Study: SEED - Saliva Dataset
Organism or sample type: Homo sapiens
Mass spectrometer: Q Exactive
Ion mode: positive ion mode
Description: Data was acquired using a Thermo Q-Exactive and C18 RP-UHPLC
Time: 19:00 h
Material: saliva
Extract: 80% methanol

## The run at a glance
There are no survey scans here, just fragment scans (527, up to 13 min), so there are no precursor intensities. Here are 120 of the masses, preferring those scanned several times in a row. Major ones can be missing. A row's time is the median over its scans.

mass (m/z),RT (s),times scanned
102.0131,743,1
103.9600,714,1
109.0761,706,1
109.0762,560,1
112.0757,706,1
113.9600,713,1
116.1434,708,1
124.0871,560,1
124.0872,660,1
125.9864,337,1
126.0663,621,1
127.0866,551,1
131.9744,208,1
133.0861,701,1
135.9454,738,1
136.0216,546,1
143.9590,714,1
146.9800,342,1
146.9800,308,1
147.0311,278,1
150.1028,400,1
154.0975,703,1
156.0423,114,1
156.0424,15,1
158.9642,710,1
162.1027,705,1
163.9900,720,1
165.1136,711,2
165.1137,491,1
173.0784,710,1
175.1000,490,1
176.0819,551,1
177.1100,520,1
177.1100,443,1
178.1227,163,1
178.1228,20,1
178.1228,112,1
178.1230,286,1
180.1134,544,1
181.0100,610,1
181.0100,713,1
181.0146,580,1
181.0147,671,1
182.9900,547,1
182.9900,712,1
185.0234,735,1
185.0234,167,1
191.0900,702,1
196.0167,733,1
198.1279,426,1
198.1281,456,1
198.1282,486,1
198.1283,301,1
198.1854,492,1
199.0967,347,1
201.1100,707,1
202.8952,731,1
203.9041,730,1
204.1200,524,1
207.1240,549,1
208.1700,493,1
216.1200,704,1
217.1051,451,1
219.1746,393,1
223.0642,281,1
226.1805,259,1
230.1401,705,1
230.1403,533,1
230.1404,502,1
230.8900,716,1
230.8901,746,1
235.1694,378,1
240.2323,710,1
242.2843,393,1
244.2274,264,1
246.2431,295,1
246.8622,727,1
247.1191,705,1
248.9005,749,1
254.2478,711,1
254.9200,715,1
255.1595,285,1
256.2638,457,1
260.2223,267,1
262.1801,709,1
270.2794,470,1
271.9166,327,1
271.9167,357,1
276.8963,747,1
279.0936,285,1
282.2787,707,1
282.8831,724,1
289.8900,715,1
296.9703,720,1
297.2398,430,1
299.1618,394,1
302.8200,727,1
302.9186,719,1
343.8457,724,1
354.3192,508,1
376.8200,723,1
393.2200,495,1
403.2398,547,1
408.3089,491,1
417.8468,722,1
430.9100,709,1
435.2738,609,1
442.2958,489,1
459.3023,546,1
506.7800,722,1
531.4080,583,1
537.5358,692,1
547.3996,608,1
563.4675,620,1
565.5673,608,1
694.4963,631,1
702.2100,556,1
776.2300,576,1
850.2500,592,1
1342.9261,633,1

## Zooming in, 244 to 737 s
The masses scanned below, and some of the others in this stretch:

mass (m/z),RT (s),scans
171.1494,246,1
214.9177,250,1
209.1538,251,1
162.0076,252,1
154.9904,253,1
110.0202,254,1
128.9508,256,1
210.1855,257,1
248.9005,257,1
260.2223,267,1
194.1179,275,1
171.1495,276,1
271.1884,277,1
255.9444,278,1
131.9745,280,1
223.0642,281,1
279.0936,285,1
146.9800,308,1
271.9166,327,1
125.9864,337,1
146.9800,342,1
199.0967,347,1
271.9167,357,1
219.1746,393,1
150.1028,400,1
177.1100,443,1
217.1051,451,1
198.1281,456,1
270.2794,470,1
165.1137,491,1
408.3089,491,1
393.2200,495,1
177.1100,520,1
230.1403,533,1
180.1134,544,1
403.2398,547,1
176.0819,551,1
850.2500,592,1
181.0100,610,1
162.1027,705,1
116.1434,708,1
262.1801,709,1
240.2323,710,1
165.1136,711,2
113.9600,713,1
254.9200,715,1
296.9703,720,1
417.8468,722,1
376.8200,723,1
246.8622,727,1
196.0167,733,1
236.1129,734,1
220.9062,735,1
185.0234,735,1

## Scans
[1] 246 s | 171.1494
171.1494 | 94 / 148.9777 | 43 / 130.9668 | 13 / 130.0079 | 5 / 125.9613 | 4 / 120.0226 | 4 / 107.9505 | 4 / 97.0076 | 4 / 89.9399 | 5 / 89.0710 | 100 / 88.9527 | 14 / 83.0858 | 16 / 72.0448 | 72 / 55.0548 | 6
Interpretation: Ion C9H19N2O+, likely [M+H]+ of C9H18N2O; structure open.
Assigned peaks: 55.0548 C4H7+; 72.0448 C3H6NO+; 83.0858 C6H11+; 89.0710 C3H9N2O+; 171.1494 precursor
Structure candidates for C9H18N2O [M+H]+, most likely first: 0.49 3-Cyclohexyl-1,1-dimethylurea, CN(C)C(=O)NC1CCCCC1; 0.51 not listed

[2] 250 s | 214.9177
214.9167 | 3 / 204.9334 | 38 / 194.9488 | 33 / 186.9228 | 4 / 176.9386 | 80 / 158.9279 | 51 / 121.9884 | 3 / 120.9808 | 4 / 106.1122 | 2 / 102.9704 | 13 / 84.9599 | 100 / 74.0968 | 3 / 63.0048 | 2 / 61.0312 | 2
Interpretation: Reads as inorganic or metal-containing ion.

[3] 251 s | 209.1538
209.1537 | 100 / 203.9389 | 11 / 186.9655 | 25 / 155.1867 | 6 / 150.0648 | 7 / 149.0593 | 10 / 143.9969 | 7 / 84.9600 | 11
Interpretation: Tentative composition C13H21O2+. This scan alone may not settle the call.

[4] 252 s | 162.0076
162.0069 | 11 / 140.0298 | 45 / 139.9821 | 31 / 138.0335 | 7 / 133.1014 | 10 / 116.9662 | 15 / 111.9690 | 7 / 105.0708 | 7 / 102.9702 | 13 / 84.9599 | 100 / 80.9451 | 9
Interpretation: Reads as inorganic or metal-containing ion.

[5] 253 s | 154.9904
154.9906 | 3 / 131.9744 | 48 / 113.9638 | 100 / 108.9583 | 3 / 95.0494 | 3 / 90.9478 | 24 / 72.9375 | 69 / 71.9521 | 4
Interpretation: Reads as inorganic or metal-containing ion.

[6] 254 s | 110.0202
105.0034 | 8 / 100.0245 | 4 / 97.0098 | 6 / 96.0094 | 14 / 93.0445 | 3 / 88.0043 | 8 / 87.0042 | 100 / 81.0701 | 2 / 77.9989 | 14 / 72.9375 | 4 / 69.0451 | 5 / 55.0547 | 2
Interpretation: Reads as inorganic or metal-containing ion. This scan alone may not settle the call.

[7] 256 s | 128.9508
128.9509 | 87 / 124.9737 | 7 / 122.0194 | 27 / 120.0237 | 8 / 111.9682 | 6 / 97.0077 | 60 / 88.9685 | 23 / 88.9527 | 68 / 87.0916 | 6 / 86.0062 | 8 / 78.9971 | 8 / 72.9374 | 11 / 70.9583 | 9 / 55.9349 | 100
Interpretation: Reads as inorganic or metal-containing ion.

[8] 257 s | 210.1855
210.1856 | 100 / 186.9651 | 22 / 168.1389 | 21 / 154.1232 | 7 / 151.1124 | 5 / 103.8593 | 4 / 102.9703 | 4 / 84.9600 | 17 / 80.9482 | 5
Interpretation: Tentative composition C13H24NO+. This scan alone may not settle the call.

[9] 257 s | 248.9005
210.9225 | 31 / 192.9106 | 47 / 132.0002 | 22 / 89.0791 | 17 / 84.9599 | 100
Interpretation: Reads as inorganic or metal-containing ion.

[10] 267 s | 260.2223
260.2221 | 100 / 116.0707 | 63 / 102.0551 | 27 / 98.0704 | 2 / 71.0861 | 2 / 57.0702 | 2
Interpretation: Ion C14H30NO3+, likely [M+H]+ of C14H29NO3; structure open.
Assigned peaks: 102.0551 C4H8NO2+; 116.0707 C5H10NO2+; 260.2221 precursor

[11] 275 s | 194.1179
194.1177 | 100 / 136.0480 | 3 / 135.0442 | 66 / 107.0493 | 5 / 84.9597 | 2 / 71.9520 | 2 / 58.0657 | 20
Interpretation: Tentatively (4-carboxyphenyl)methyl-trimethylazanium, C[N+](C)(C)Cc1ccc(C(=O)O)cc1 (C11H16NO2, [M]+).
Assigned peaks: 58.0657 C3H8N+; 107.0493 C7H7O+; 135.0442 C8H7O2+; 194.1177 precursor
Structure candidates for C11H16NO2 [M]+, most likely first: 0.58 (4-carboxyphenyl)methyl-trimethylazanium, C[N+](C)(C)Cc1ccc(C(=O)O)cc1; 0.06 (3-carboxyphenyl)methyl-trimethylazanium, C[N+](C)(C)Cc1cccc(C(=O)O)c1; 0.36 not listed

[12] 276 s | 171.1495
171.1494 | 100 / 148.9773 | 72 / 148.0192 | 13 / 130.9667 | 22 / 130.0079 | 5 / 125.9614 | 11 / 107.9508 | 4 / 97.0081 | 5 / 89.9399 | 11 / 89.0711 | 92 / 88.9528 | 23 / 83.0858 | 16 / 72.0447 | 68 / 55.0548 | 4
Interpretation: Ion C9H19N2O+, likely [M+H]+ of C9H18N2O; structure open.
Assigned peaks: 72.0447 C3H6NO+; 83.0858 C6H11+; 89.0711 C3H9N2O+; 171.1494 precursor
Structure candidates for C9H18N2O [M+H]+, most likely first: 0.49 3-Cyclohexyl-1,1-dimethylurea, CN(C)C(=O)NC1CCCCC1; 0.51 not listed

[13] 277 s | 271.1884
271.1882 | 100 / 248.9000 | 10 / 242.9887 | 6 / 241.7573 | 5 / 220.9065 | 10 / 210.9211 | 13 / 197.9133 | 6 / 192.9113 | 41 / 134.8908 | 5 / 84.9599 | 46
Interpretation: Reads as inorganic or metal-containing ion.

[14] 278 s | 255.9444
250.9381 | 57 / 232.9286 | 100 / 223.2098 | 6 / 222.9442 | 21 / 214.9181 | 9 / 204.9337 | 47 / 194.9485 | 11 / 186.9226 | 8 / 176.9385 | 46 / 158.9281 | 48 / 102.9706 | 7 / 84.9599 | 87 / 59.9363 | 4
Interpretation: Reads as inorganic or metal-containing ion.

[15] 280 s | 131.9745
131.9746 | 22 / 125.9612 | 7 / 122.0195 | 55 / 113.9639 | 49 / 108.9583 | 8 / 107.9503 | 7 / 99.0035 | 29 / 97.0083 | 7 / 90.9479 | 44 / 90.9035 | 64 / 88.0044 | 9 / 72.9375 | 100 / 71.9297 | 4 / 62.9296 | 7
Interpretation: Reads as inorganic or metal-containing ion.

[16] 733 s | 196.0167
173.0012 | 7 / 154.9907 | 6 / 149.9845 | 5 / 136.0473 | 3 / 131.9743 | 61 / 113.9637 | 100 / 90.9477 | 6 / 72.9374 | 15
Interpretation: Reads as inorganic or metal-containing ion.

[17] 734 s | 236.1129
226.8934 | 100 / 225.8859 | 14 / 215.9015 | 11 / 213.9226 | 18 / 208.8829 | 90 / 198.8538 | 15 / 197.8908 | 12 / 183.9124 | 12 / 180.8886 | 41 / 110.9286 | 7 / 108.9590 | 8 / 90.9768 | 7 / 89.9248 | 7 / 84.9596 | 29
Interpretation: Reads as inorganic or metal-containing ion.

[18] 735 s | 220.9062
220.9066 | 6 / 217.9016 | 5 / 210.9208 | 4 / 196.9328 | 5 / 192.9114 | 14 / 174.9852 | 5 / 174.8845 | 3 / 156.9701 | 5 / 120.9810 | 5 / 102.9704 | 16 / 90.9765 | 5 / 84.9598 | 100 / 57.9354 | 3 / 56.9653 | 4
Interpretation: Reads as inorganic or metal-containing ion.

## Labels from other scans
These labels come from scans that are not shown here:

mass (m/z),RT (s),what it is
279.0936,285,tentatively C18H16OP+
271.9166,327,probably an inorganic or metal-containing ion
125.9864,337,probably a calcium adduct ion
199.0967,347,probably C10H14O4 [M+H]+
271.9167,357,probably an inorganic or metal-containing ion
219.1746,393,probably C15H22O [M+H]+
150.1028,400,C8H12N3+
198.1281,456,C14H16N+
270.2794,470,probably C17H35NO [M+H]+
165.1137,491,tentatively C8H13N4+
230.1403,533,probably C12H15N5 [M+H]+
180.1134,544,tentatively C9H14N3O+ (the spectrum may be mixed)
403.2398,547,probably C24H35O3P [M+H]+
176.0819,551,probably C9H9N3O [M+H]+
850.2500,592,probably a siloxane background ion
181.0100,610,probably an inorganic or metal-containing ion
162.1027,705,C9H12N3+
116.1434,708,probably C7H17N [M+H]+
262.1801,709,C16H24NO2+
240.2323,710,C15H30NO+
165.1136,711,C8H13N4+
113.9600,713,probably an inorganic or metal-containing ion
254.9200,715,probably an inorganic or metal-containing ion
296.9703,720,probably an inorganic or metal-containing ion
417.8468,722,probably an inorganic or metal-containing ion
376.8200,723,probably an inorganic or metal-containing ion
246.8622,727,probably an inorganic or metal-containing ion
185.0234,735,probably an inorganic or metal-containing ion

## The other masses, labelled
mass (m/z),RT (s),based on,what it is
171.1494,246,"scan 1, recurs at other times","probably C9H18N2O [M+H]+ (perhaps background, or a peak's tail)"
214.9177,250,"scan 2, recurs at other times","probably an inorganic or metal-containing ion (perhaps background, or a peak's tail)"
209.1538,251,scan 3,tentatively C13H21O2+
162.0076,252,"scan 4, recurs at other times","probably an inorganic or metal-containing ion (perhaps background, or a peak's tail)"
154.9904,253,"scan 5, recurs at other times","probably an inorganic or metal-containing ion (perhaps background, or a peak's tail)"
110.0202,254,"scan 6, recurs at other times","probably an inorganic or metal-containing ion (perhaps background, or a peak's tail)"
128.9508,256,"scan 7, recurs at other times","probably an inorganic or metal-containing ion (perhaps background, or a peak's tail)"
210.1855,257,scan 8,tentatively C13H24NO+
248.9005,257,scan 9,probably an inorganic or metal-containing ion
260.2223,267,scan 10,probably C14H29NO3 [M+H]+
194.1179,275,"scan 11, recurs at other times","tentatively (4-carboxyphenyl)methyl-trimethylazanium, C11H16NO2 [M]+, usually a lab contaminant (perhaps background, or a peak's tail)"
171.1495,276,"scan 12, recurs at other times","probably C9H18N2O [M+H]+ (perhaps background, or a peak's tail)"
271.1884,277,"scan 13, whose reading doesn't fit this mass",not assigned
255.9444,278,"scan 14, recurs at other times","probably an inorganic or metal-containing ion (perhaps background, or a peak's tail)"
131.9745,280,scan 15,probably an inorganic or metal-containing ion
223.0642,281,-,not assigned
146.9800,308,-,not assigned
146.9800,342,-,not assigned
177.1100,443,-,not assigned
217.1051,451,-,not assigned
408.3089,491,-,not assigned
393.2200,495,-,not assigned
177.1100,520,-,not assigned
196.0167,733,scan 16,probably an inorganic or metal-containing ion
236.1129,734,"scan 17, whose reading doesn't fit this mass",not assigned
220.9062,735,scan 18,probably an inorganic or metal-containing ion